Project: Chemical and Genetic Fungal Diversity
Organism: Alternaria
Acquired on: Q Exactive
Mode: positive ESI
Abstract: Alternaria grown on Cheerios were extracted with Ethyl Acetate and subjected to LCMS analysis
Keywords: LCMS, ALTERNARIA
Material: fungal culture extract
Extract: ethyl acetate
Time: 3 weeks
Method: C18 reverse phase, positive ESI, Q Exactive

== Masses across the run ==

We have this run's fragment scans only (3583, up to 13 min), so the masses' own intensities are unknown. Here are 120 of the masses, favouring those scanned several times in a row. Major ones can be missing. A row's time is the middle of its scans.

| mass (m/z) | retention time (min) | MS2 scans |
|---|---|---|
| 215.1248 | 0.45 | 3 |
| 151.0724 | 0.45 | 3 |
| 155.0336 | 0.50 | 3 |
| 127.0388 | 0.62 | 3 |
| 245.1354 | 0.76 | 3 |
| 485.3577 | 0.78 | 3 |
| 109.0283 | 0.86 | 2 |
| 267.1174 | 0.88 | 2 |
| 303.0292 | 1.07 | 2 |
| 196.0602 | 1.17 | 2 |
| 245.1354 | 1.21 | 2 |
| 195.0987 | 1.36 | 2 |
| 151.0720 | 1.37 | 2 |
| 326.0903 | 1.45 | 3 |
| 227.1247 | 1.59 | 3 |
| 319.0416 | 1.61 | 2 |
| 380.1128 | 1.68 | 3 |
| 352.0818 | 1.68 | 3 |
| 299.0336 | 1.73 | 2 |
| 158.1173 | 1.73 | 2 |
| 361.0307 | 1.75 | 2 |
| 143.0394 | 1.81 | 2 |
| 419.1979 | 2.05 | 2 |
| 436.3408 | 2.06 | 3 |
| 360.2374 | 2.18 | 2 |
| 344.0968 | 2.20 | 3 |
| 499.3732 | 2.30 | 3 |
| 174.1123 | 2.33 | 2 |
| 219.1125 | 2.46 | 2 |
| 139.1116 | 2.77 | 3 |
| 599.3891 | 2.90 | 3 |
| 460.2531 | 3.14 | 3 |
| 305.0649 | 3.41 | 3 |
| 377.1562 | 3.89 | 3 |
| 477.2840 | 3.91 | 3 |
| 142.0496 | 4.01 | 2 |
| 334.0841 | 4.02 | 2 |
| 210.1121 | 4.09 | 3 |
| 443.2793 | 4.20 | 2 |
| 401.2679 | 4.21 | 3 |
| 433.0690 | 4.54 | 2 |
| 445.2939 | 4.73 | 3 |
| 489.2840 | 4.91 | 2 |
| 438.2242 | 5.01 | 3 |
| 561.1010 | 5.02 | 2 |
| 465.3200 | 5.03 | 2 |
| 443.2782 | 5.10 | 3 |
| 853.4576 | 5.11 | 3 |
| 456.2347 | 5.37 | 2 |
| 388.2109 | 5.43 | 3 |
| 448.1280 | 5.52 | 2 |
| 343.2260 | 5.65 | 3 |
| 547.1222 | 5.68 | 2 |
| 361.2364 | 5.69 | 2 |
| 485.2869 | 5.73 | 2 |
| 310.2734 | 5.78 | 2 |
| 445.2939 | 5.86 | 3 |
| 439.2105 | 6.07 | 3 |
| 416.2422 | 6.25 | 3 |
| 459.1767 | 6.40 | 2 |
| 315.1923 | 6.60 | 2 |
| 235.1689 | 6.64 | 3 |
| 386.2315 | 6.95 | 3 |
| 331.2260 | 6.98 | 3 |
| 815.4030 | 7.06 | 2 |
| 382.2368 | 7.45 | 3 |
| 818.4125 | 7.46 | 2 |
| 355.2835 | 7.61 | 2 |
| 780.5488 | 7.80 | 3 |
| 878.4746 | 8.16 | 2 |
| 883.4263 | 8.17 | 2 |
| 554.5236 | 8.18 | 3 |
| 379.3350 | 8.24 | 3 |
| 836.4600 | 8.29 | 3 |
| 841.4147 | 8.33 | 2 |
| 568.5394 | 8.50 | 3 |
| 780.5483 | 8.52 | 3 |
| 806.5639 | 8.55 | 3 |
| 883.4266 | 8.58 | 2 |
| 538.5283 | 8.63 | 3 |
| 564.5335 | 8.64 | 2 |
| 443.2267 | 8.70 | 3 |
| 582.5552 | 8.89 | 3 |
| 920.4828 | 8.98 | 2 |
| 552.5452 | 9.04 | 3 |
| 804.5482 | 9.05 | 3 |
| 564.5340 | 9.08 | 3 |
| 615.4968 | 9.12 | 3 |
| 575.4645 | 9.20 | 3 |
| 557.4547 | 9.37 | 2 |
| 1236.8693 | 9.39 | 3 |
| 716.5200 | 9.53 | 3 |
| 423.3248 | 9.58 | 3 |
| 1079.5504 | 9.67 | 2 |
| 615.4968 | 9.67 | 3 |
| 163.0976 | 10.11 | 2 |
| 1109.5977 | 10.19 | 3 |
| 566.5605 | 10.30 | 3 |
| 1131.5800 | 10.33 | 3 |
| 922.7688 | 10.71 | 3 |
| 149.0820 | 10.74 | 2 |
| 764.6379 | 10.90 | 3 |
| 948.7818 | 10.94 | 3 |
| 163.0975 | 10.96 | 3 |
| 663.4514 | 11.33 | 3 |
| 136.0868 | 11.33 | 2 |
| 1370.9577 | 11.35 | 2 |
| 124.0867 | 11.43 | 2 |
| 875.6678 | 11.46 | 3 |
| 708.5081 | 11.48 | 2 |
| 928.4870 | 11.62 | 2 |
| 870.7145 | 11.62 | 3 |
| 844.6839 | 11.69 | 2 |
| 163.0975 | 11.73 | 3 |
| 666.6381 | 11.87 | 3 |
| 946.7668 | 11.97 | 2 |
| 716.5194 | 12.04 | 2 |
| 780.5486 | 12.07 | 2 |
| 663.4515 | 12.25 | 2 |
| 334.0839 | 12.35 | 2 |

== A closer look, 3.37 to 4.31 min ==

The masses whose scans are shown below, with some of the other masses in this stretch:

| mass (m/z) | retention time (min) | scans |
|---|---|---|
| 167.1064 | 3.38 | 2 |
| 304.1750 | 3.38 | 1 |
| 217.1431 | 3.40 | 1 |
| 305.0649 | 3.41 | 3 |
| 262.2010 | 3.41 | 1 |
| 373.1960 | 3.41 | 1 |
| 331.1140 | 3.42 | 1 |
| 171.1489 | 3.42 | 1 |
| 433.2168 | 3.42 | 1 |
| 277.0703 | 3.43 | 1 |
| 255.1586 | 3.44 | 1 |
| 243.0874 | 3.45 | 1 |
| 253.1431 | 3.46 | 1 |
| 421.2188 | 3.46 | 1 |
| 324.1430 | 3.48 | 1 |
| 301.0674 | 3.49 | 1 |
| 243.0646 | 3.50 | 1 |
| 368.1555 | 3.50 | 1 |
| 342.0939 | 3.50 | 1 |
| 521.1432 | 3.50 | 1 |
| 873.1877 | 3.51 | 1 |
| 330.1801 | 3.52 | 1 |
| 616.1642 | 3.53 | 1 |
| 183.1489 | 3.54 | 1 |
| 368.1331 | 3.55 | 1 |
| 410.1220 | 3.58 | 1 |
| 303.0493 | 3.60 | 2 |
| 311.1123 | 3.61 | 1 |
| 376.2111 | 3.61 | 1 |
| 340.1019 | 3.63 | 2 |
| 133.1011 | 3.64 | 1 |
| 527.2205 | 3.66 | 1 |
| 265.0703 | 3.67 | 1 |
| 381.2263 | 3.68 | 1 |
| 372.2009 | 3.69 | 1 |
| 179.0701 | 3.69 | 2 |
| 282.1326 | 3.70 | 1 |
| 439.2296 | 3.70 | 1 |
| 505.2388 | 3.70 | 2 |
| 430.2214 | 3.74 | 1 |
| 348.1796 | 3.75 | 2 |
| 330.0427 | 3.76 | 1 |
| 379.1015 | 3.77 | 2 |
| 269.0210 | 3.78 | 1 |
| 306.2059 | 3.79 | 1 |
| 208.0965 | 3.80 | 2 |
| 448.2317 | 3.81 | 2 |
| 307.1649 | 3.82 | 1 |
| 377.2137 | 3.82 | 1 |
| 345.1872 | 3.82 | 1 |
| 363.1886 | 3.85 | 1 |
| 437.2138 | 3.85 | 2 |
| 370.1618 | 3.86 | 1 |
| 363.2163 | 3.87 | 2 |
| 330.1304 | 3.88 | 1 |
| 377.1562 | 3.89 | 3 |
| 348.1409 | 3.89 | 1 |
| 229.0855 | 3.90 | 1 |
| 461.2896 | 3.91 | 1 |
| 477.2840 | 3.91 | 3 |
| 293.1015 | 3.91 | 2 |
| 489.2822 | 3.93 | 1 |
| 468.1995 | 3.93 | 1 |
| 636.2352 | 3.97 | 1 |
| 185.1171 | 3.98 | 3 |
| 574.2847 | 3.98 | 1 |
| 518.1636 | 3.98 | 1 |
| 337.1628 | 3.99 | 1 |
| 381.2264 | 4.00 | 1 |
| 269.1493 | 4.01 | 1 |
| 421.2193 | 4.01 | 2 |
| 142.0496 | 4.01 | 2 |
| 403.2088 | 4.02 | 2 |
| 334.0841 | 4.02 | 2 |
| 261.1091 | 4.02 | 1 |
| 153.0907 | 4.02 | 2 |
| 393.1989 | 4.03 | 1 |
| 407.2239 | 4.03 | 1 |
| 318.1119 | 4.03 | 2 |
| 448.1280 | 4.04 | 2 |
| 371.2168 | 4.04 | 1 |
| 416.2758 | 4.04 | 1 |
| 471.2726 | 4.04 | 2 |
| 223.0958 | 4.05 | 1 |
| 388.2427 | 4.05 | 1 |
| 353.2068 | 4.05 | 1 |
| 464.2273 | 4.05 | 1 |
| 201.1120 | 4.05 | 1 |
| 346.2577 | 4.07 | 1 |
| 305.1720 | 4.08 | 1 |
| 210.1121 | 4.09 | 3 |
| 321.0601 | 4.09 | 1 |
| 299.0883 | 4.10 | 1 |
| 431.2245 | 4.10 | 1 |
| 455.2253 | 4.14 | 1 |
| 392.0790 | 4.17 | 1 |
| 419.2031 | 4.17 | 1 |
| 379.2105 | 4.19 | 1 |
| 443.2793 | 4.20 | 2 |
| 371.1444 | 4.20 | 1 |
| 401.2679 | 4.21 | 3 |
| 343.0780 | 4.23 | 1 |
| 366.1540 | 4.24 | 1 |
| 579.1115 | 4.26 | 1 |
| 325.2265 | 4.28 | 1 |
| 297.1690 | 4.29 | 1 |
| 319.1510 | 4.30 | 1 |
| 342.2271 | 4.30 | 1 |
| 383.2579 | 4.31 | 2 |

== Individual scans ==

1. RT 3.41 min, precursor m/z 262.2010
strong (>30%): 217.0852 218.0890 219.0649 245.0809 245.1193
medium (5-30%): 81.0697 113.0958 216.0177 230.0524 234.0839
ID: Ion formula probably C13H28NO4+. This scan alone may not settle the call.

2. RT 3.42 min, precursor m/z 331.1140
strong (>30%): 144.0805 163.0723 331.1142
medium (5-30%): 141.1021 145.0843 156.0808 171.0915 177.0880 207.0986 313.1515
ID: The ion is C16H20NaO6+. This scan alone may not settle the call.

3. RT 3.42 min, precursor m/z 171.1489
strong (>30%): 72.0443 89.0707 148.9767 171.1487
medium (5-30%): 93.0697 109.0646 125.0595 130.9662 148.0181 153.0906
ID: Likely formula C9H18N2O ([M+H]+, ion C9H19N2O+).
Peaks: 171.1487 = C9H19N2O+ (precursor); 93.0697 = C7H9+; 89.0707 = C3H9N2O+ loss of C6H10; 72.0443 = C3H6NO+ loss of C6H13N

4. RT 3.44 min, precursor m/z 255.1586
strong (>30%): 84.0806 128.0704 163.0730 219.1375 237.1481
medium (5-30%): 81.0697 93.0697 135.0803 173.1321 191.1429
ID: Mass differences fit H2O to 237.1481, 2 H2O to 219.1375, CH2O2 + H2O to 191.1429. Fragments with one fitting formula: 135.0803 C9H11O+, 93.0697 C7H9+, 84.0806 C5H10N+, 81.0697 C6H9+. No confident formula. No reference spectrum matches.

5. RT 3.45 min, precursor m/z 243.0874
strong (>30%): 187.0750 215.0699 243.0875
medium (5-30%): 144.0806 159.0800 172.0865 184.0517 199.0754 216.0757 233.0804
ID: Reads as calcium adduct ion (CaC8H20O4Na+).

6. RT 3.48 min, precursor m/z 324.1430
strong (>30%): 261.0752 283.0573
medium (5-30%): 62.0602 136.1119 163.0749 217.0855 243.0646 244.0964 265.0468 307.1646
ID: Reads as calcium adduct ion (CaC10H26N3O6+).

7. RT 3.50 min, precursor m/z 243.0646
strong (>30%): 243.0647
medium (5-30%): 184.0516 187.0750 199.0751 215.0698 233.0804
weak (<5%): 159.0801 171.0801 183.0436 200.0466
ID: Likely formula C14H10O4 ([M+H]+, ion C14H11O4+).
Peaks: 243.0647 = C14H11O4+ (precursor); 215.0698 = C13H11O3+ loss of CO; 199.0751 = C13H11O2+ loss of CO2; 187.0750 = C12H11O2+ loss of C2O2; 184.0516 = C12H8O2+•; 183.0436 = C12H7O2+ loss of C2H4O2; 171.0801 = C12H11O+ loss of C2O3; 159.0801 = C11H11O+ loss of C3O3

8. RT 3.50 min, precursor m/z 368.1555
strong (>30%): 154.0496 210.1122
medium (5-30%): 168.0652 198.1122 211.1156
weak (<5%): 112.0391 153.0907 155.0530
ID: Fragments with one fitting formula: 168.0652 C8H10NO3+, 154.0496 C7H8NO3+. No confident formula. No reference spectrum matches.

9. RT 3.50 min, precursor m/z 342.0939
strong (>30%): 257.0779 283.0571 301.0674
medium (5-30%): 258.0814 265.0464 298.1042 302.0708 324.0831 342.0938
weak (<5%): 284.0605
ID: Ion formula probably C16H17NNaO6+. Another ion of the same compound would help confirm this.
Peaks: 342.0938 = C16H17NNaO6+ (precursor); 324.0831 = C16H15NNaO5+ loss of H2O; 301.0674 = C14H14NaO6+ loss of C2H3N; 298.1042 = C15H17NNaO4+ loss of CO2; 283.0571 = C14H12NaO5+ loss of C2H5NO; 265.0464 = C14H10NaO4+ loss of C2H7NO2; 257.0779 = C13H14NaO4+ loss of C3H3NO2

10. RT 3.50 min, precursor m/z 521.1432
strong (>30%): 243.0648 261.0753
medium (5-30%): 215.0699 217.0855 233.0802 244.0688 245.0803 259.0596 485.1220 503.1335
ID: Ion formula probably C28H25O10+.
Peaks: 503.1335 = C28H23O9+ loss of H2O; 485.1220 = C28H21O8+ loss of 2 H2O; 261.0753 = C14H13O5+; 259.0596 = C14H11O5+; 245.0803 = C14H13O4+; 243.0648 = C14H11O4+; 233.0802 = C13H13O4+; 217.0855 = C13H13O3+; 215.0699 = C13H11O3+

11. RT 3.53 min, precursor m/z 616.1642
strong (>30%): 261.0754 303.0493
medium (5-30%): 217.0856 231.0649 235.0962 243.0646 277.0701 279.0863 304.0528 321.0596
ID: Likely formula C29H26O14 ([M+NH4]+, ion C29H30NO14+). This scan alone may not settle the call.
Peaks: 321.0596 = C15H13O8+; 303.0493 = C15H11O7+; 279.0863 = C14H15O6+; 277.0701 = C14H13O6+; 261.0754 = C14H13O5+; 243.0646 = C14H11O4+; 235.0962 = C13H15O4+; 231.0649 = C13H11O4+; 217.0856 = C13H13O3+

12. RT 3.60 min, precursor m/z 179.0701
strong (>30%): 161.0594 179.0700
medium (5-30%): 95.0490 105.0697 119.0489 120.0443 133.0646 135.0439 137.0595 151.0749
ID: Likely formula C10H10O3 ([M+H]+, ion C10H11O3+).
Peaks: 179.0700 = C10H11O3+ (precursor); 161.0594 = C10H9O2+ loss of H2O; 151.0749 = C9H11O2+ loss of CO; 137.0595 = C8H9O2+ loss of C2H2O; 135.0439 = C8H7O2+ loss of C2H4O; 133.0646 = C9H9O+ loss of CH2O2; 119.0489 = C8H7O+ loss of C2H4O2; 105.0697 = C8H9+ loss of C2H2O3; 95.0490 = C6H7O+ loss of C4H4O2

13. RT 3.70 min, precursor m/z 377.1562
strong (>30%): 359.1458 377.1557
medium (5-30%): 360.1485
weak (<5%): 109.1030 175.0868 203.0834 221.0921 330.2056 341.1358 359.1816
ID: Likely formula C18H26O7 ([M+Na]+, ion C18H26NaO7+). This scan alone may not settle the call.
Peaks: 377.1557 = C18H26NaO7+ (precursor); 359.1458 = C18H24NaO6+ loss of H2O

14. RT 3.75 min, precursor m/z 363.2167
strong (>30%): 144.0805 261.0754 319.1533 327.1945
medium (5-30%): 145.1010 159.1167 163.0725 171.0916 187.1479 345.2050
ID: The ion is C21H31O5+. This scan alone may not settle the call.
Peaks: 345.2050 = C21H29O4+ loss of H2O; 327.1945 = C21H27O3+ loss of 2 H2O; 319.1533 = C18H23O5+ loss of C3H8; 187.1479 = C14H19+ loss of C7H12O5; 159.1167 = C12H15+; 145.1010 = C11H13+

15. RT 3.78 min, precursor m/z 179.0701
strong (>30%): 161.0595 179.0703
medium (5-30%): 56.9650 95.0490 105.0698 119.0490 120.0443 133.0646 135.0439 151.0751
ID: Likely formula C10H10O3 ([M+H]+, ion C10H11O3+).
Peaks: 179.0703 = C10H11O3+ (precursor); 161.0595 = C10H9O2+ loss of H2O; 151.0751 = C9H11O2+ loss of CO; 135.0439 = C8H7O2+ loss of C2H4O; 133.0646 = C9H9O+ loss of CH2O2; 119.0490 = C8H7O+ loss of C2H4O2; 105.0698 = C8H9+ loss of C2H2O3; 95.0490 = C6H7O+ loss of C4H4O2

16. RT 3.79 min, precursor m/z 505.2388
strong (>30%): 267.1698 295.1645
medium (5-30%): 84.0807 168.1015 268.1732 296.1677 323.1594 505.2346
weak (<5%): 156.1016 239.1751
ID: Fragments with one fitting formula: 84.0807 C5H10N+. Formula candidates: C22H37N2O11+, score 0.26; C23H41N2O6S2+, score 0.14. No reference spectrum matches.

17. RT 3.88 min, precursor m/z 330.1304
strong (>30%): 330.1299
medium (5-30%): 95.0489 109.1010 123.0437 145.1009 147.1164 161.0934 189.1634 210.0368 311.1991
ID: Ion formula probably C16H21NNaO5+.
Peaks: 330.1299 = C16H21NNaO5+ (precursor); 210.0368 = C7H9NNaO5+ loss of C9H12; 189.1634 = C14H21+ loss of C2NNaO5; 161.0934 = C9H14NaO+ loss of C7H7NO4; 147.1164 = C11H15+ loss of C5H6NNaO5; 145.1009 = C11H13+ loss of C5H8NNaO5; 123.0437 = C7H7O2+; 109.1010 = C8H13+; 95.0489 = C6H7O+

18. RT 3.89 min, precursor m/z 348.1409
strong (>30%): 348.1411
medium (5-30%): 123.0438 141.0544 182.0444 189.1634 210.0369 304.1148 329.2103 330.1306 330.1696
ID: Likely formula C16H23NO6 ([M+Na]+, ion C16H23NNaO6+).
Peaks: 348.1411 = C16H23NNaO6+ (precursor); 330.1306 = C16H21NNaO5+ loss of H2O; 304.1148 = C14H19NNaO5+ loss of C2H4O; 210.0369 = C7H9NNaO5+ loss of C9H14O; 189.1634 = C14H21+ loss of C2H2NNaO6; 182.0444 = C8H8NO4+ loss of C8H15NaO2; 141.0544 = C7H9O3+; 123.0438 = C7H7O2+

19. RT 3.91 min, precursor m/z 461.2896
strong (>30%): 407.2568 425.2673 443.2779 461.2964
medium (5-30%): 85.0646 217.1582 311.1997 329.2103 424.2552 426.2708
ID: The ion is C27H41O6+. Class: Steroids and steroid derivatives.
Peaks: 443.2779 = C27H39O5+ loss of H2O; 425.2673 = C27H37O4+ loss of 2 H2O; 407.2568 = C27H35O3+ loss of 3 H2O; 329.2103 = C21H29O3+ loss of C6H12O3; 311.1997 = C21H27O2+ loss of C6H14O4; 217.1582 = C15H21O+; 85.0646 = C5H9O+

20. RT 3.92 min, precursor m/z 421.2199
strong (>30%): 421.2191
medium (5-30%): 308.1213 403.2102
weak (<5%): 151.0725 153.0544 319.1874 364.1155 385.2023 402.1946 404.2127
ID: Likely formula C21H34O7 ([M+Na]+, ion C21H34NaO7+).

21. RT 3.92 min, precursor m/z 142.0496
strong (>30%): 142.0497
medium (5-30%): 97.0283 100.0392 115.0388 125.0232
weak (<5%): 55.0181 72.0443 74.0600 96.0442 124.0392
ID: Likely formula C6H7NO3 ([M+H]+, ion C6H8NO3+).
Structure candidates for C6H7NO3 [M+H]+, most likely first: azepane-2,4,5-trione, O=C1CC(=O)C(=O)CCN1 6%; 4-acetyl-3-hydroxy-1,2-dihydropyrrol-5-one, CC(=O)C1=C(O)CNC1=O 4%; 4-hydroxy-6-oxo-2,3-dihydro-1H-pyridine-5-carbaldehyde, O=CC1=C(O)CCNC1=O 3%; 3-acetyl-4-hydroxy-1,2-dihydropyrrol-5-one, CC(=O)C1=C(O)C(=O)NC1 3%; something else 84%
Peaks: 142.0497 = C6H8NO3+ (precursor); 125.0232 = C6H5O3+ loss of NH3; 124.0392 = C6H6NO2+ loss of H2O; 115.0388 = C5H7O3+ loss of HCN; 100.0392 = C4H6NO2+ loss of C2H2O; 97.0283 = C5H5O2+ loss of CH3NO; 96.0442 = C5H6NO+ loss of CH2O2; 72.0443 = C3H6NO+ loss of C3H2O2; 55.0181 = C3H3O+ loss of C3H5NO2

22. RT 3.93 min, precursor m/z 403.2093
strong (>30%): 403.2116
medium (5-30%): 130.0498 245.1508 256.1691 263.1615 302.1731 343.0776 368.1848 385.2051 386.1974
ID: Fragments with one fitting formula: 130.0498 C5H8NO3+. No confident formula. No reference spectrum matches.

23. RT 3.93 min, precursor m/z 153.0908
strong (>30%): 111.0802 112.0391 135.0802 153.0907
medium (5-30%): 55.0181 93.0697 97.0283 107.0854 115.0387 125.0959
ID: The ion is C9H13O2+.
Peaks: 153.0907 = C9H13O2+ (precursor); 135.0802 = C9H11O+ loss of H2O; 125.0959 = C8H13O+ loss of CO; 111.0802 = C7H11O+ loss of C2H2O; 107.0854 = C8H11+ loss of CH2O2; 97.0283 = C5H5O2+ loss of C4H8; 93.0697 = C7H9+ loss of C2H4O2; 55.0181 = C3H3O+ loss of C6H10O

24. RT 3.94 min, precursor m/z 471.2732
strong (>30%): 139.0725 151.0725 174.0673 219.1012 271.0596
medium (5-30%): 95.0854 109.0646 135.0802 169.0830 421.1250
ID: The ion is C28H39O6+.
Structure candidates for C28H38O6 [M+H]+, most likely first: CC1=C(C)C(=O)OC(C(C)(O)C2CCC3C4C(O)C=C5C(O)C=CC(=O)C5(C)C4CCC32C)C1 15%; something else 85%
Peaks: 271.0596 = C15H11O5+; 219.1012 = C13H15O3+; 174.0673 = C11H10O2+•; 135.0802 = C9H11O+; 109.0646 = C7H9O+; 95.0854 = C7H11+

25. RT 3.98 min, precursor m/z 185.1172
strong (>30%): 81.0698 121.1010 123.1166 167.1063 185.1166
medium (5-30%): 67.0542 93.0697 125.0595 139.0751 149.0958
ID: Likely formula C10H16O3 ([M+H]+, ion C10H17O3+).
Peaks: 185.1166 = C10H17O3+ (precursor); 167.1063 = C10H15O2+ loss of H2O; 149.0958 = C10H13O+ loss of 2 H2O; 139.0751 = C8H11O2+ loss of C2H6O; 125.0595 = C7H9O2+ loss of C3H8O; 123.1166 = C9H15+ loss of CH2O3; 93.0697 = C7H9+ loss of C3H8O3; 81.0698 = C6H9+ loss of C4H8O3; 67.0542 = C5H7+ loss of C5H10O3

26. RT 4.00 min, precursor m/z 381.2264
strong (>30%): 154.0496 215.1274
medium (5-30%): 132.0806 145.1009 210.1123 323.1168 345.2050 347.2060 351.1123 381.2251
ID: Likely formula C21H32O6 ([M+H]+, ion C21H33O6+).
Peaks: 381.2251 = C21H33O6+ (precursor); 345.2050 = C21H29O4+ loss of 2 H2O; 215.1274 = C11H19O4+ loss of C10H14O2; 145.1009 = C11H13+

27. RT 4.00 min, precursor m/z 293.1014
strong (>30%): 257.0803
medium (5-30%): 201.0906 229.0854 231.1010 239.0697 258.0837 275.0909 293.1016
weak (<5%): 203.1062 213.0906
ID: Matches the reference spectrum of Altenuene. Formula C15H16O6, ion [M+H]+, structure COc1cc(O)c2c(c1)C1=CC(O)C(O)CC1(C)OC2=O. Regioisomers cannot be ruled out by MS2. Class: Benzopyrans.
Peaks: 293.1016 = C15H17O6+ (precursor); 275.0909 = C15H15O5+ loss of H2O; 257.0803 = C15H13O4+ loss of 2 H2O; 239.0697 = C15H11O3+ loss of 3 H2O; 231.1010 = C14H15O3+ loss of CH2O3; 229.0854 = C14H13O3+ loss of CH2O2 + H2O; 213.0906 = C14H13O2+ loss of CH4O4; 203.1062 = C13H15O2+ loss of C2H2O4; 201.0906 = C13H13O2+ loss of C2H4O4

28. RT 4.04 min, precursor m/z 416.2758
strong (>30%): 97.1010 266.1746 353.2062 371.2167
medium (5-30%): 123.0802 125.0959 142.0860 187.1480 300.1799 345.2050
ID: Fragments with one fitting formula: 142.0860 C7H12NO2+, 125.0959 C8H13O+, 123.0802 C8H11O+, 97.1010 C7H13+. No confident formula. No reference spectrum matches.

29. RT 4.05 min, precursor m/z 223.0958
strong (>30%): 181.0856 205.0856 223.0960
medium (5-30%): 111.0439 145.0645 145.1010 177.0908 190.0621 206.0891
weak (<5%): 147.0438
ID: Likely formula C12H14O4 ([M+H]+, ion C12H15O4+).
Peaks: 223.0960 = C12H15O4+ (precursor); 205.0856 = C12H13O3+ loss of H2O; 181.0856 = C10H13O3+ loss of C2H2O; 177.0908 = C11H13O2+ loss of CH2O2; 147.0438 = C9H7O2+ loss of C3H8O2; 145.1010 = C11H13+ loss of CH2O4; 145.0645 = C10H9O+ loss of C2H6O3; 111.0439 = C6H7O2+ loss of C6H8O2

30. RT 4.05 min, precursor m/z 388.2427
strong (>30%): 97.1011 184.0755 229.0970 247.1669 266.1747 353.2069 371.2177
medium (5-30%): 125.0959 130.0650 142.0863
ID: Mass differences fit H2O + NH3 to 353.2069. Formula candidates: C18H34N3O6+, score 0.74. If right, neutral C18H33N3O6, [M+H]+. Under C18H34N3O6+: assigned product ions: 371.2177 C18H31N2O6+, 353.2069 C18H29N2O5+, 266.1747 C15H24NO3+, 184.0755 C12H10NO+, 142.0863 C7H12NO2+, 130.0650 C9H8N+, 125.0959 C8H13O+, 97.1011 C7H13+. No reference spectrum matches.

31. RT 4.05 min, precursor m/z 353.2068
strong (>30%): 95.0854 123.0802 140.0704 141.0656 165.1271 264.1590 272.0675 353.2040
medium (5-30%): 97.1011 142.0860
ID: Fragments with one fitting formula: 165.1271 C11H17O+, 142.0860 C7H12NO2+, 141.0656 C6H9N2O2+, 140.0704 C7H10NO2+, 123.0802 C8H11O+, 97.1011 C7H13+, 95.0854 C7H11+. No confident formula. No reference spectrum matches.

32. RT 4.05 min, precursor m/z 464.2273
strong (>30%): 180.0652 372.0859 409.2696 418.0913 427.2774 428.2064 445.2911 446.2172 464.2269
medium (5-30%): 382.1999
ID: Ion formula probably C24H34NO8+.
Peaks: 464.2269 = C24H34NO8+ (precursor); 446.2172 = C24H32NO7+ loss of H2O; 428.2064 = C24H30NO6+ loss of 2 H2O; 382.1999 = C23H28NO4+; 180.0652 = C9H10NO3+

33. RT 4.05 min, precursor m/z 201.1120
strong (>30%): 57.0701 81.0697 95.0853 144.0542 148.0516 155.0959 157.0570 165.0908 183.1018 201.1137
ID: Likely formula C10H16O4 ([M+H]+, ion C10H17O4+).

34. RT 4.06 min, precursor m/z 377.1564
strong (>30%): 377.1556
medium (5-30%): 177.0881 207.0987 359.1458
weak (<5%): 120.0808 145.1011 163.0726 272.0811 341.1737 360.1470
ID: Mass differences fit H2O to 359.1458. Formula candidates: C18H26NaO7+, score 0.65. If right, neutral C18H26O7, [M+Na]+. Under C18H26NaO7+: assigned ions: 359.1458 C18H24NaO6+, 207.0987 C10H16NaO3+, 177.0881 C9H14NaO2+, 163.0726 C8H12NaO2+, 145.1011 C11H13+. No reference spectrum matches.

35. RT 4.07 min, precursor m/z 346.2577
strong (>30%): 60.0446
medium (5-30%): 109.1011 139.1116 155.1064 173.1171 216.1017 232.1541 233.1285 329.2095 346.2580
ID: Ion formula probably C18H36NO5+. Another ion of the same compound would help confirm this.
Peaks: 346.2580 = C18H36NO5+ (precursor); 232.1541 = C11H22NO4+ loss of C7H14O; 173.1171 = C9H17O3+ loss of C9H19NO2; 155.1064 = C9H15O2+ loss of C9H21NO3; 139.1116 = C9H15O+; 109.1011 = C8H13+; 60.0446 = C2H6NO+

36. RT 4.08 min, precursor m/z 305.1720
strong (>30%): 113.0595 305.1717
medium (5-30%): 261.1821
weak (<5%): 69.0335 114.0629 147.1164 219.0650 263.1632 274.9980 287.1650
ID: Ion formula probably C16H26NaO4+.
Peaks: 305.1717 = C16H26NaO4+ (precursor); 261.1821 = C15H26NaO2+ loss of CO2; 113.0595 = C6H9O2+ loss of C10H17NaO2

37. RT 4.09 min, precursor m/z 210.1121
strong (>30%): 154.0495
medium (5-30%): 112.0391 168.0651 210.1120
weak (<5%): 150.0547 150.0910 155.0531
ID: The ion is C11H16NO3+.
Peaks: 210.1120 = C11H16NO3+ (precursor); 168.0651 = C8H10NO3+ loss of C3H6; 154.0495 = C7H8NO3+ loss of C4H8; 112.0391 = C5H6NO2+ loss of C6H10O

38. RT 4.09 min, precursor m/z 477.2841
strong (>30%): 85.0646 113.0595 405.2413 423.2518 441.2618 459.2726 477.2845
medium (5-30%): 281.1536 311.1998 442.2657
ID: The ion is C27H41O7+.
Peaks: 477.2845 = C27H41O7+ (precursor); 459.2726 = C27H39O6+ loss of H2O; 441.2618 = C27H37O5+ loss of 2 H2O; 423.2518 = C27H35O4+ loss of 3 H2O; 405.2413 = C27H33O3+; 311.1998 = C21H27O2+ loss of C6H14O5; 113.0595 = C6H9O2+; 85.0646 = C5H9O+

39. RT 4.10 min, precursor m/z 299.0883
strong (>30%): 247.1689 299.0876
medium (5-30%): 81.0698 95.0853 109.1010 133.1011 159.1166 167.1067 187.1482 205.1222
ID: Likely formula C15H16O5 ([M+Na]+, ion C15H16NaO5+). Another ion of the same compound would help confirm this.
Peaks: 299.0876 = C15H16NaO5+ (precursor); 159.1166 = C12H15+ loss of C3HNaO5; 133.1011 = C10H13+ loss of C5H3NaO5; 109.1010 = C8H13+ loss of C7H3NaO5; 95.0853 = C7H11+; 81.0698 = C6H9+

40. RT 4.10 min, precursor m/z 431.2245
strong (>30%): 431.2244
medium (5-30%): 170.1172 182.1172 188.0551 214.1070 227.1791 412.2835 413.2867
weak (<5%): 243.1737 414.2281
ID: Fragments with one fitting formula: 170.1172 C9H16NO2+. No confident formula. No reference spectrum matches.

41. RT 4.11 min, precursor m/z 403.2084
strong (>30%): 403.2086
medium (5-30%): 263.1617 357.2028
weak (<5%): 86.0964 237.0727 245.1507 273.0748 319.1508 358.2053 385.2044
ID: Comes out with scan 26, and the two masses fit one molecule, C21H32O6, as [M+H]+ there and [M+Na]+ here. The ion is then C21H32NaO6+.
Peaks: 403.2086 = C21H32NaO6+ (precursor); 357.2028 = C20H30NaO4+ loss of CH2O2; 319.1508 = C16H24NaO5+ loss of C5H8O; 263.1617 = C14H24NaO3+ loss of C7H8O3; 245.1507 = C14H22NaO2+ loss of C7H10O4; 237.0727 = C10H14NaO5+ loss of C11H18O

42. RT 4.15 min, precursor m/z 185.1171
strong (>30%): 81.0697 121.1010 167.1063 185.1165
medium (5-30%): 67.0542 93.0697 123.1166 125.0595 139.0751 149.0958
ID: Likely formula C10H16O3 ([M+H]+, ion C10H17O3+).
Peaks: 185.1165 = C10H17O3+ (precursor); 167.1063 = C10H15O2+ loss of H2O; 149.0958 = C10H13O+ loss of 2 H2O; 139.0751 = C8H11O2+ loss of C2H6O; 125.0595 = C7H9O2+ loss of C3H8O; 123.1166 = C9H15+ loss of CH2O3; 93.0697 = C7H9+ loss of C3H8O3; 81.0697 = C6H9+ loss of C4H8O3; 67.0542 = C5H7+ loss of C5H10O3

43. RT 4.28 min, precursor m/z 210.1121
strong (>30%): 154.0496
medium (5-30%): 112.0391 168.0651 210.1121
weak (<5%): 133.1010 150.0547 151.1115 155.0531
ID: Likely formula C11H15NO3 ([M+H]+, ion C11H16NO3+).
Peaks: 210.1121 = C11H16NO3+ (precursor); 168.0651 = C8H10NO3+ loss of C3H6; 154.0496 = C7H8NO3+ loss of C4H8; 112.0391 = C5H6NO2+ loss of C6H10O

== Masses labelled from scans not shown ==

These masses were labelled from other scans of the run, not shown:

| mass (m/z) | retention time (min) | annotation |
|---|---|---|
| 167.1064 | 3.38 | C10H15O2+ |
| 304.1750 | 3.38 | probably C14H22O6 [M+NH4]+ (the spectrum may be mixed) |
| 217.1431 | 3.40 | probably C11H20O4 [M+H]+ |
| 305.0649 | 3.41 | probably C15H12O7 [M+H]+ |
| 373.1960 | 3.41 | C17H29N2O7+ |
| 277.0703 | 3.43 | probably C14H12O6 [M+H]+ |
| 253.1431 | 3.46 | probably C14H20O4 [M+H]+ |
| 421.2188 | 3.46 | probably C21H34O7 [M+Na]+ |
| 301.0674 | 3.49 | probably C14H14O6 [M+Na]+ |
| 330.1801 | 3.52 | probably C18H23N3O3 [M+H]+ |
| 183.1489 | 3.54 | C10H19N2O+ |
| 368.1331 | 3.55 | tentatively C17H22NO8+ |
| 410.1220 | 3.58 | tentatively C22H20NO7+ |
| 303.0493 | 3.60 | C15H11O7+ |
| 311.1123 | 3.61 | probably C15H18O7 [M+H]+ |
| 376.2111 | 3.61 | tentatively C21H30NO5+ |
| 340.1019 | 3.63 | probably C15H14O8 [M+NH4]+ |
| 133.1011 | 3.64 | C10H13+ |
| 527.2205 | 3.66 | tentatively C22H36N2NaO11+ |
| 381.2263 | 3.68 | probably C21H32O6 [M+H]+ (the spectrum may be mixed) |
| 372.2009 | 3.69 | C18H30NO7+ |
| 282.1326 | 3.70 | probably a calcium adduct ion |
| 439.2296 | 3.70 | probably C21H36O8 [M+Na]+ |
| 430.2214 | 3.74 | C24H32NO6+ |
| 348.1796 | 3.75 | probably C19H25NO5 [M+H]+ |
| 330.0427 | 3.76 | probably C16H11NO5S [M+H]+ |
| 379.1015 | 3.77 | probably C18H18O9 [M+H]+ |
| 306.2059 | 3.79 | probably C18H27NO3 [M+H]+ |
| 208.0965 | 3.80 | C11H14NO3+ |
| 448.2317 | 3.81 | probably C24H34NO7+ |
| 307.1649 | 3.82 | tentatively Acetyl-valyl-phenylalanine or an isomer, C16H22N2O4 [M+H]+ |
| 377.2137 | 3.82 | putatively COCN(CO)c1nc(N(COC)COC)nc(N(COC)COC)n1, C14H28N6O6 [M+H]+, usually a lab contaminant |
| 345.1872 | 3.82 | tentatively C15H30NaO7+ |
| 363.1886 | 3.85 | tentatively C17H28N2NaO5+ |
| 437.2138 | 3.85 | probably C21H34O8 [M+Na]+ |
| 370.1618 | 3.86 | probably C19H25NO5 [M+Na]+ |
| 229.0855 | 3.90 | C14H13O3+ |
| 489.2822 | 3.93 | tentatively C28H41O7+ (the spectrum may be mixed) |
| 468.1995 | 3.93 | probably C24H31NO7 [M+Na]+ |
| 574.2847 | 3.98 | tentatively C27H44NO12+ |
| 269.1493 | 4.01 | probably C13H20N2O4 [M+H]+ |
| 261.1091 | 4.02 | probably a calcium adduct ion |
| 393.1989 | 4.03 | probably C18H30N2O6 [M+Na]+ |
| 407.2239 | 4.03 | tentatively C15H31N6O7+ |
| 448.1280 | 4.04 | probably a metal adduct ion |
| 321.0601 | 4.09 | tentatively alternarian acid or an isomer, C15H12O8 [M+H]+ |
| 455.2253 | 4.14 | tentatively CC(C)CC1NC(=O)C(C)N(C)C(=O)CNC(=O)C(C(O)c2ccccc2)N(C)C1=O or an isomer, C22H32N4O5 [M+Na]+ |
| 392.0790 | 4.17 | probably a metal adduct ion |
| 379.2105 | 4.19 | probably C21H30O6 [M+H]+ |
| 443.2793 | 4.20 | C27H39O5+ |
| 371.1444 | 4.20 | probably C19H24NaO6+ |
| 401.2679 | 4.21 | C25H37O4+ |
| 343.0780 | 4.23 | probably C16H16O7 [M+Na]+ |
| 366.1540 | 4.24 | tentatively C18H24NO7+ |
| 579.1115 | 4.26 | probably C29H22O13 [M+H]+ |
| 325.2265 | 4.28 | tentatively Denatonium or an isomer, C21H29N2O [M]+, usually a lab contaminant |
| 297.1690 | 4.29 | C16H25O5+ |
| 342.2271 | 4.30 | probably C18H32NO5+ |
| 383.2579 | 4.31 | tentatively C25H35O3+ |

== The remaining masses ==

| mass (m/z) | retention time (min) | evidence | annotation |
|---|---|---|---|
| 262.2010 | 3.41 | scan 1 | tentatively C13H28NO4+ |
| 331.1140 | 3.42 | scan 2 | probably C16H20NaO6+ |
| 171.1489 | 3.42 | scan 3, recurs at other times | probably C9H18N2O [M+H]+ (perhaps background, or a peak's tail) |
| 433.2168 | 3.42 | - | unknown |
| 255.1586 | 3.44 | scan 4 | unknown |
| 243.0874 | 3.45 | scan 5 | probably a calcium adduct ion |
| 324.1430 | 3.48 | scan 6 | probably a calcium adduct ion |
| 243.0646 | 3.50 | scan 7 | probably C14H10O4 [M+H]+ |
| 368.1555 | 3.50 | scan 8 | unknown |
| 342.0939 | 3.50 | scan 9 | tentatively C16H17NNaO6+ |
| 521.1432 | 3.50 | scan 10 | tentatively C28H25O10+ |
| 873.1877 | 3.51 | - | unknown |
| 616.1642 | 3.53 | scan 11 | probably C29H26O14 [M+NH4]+ |
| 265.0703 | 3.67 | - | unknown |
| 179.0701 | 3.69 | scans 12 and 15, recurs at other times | probably C10H10O3 [M+H]+ (perhaps background, or a peak's tail) |
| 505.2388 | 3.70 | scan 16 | unknown |
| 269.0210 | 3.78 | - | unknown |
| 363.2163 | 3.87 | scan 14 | probably C21H31O5+ |
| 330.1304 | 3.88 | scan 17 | tentatively C16H21NNaO5+ |
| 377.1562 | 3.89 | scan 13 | probably C18H26O7 [M+Na]+ |
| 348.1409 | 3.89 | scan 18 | probably C16H23NO6 [M+Na]+ |
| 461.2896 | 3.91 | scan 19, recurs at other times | C27H41O6+ (perhaps background, or a peak's tail) |
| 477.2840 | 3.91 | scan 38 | C27H41O7+ |
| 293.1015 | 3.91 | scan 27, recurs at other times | putatively Altenuene, C15H16O6 [M+H]+ (perhaps background, or a peak's tail) |
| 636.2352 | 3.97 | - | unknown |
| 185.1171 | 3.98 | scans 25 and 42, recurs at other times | probably C10H16O3 [M+H]+ (perhaps background, or a peak's tail) |
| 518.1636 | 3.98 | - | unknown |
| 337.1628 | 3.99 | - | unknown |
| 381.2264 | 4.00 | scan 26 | probably C21H32O6 [M+H]+ |
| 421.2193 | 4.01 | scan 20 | probably C21H34O7 [M+Na]+ |
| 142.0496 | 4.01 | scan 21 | probably C6H7NO3 [M+H]+ |
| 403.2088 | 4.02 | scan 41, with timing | probably [M+Na]+ of the molecule that gives 381.2264 (C21H32O6) |
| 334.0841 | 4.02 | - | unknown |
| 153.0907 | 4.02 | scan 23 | C9H13O2+ |
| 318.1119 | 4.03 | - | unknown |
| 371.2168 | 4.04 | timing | probably [M+H]+ of the molecule that gives 393.1989 (C18H30N2O6) |
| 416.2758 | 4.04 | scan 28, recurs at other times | unknown (perhaps background, or a peak's tail) |
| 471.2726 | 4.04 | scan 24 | C28H39O6+ |
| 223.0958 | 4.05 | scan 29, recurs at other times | probably C12H14O4 [M+H]+ (perhaps background, or a peak's tail) |
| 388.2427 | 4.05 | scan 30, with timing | probably [M+NH4]+ of the molecule that gives 393.1989 (C18H30N2O6) |
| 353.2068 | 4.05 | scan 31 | unknown |
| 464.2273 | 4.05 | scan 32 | tentatively C24H34NO8+ |
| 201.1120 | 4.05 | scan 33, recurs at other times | probably C10H16O4 [M+H]+ (perhaps background, or a peak's tail) |
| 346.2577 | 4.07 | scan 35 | tentatively C18H36NO5+ |
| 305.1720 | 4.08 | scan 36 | tentatively C16H26NaO4+ |
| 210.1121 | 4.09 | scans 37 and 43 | probably C11H15NO3 [M+H]+ |
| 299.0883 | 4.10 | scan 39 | probably C15H16O5 [M+Na]+ |
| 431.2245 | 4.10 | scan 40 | unknown |
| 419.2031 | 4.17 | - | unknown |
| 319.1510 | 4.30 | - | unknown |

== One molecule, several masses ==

- At 4.00 min, 2 masses probably come from one molecule, C21H32O6: 381.2264 [M+H]+ and 403.2088 [M+Na]+.
- At 4.03 min, 3 masses probably come from one molecule, C18H30N2O6: 393.1989 [M+Na]+, 371.2168 [M+H]+ and 388.2427 [M+NH4]+.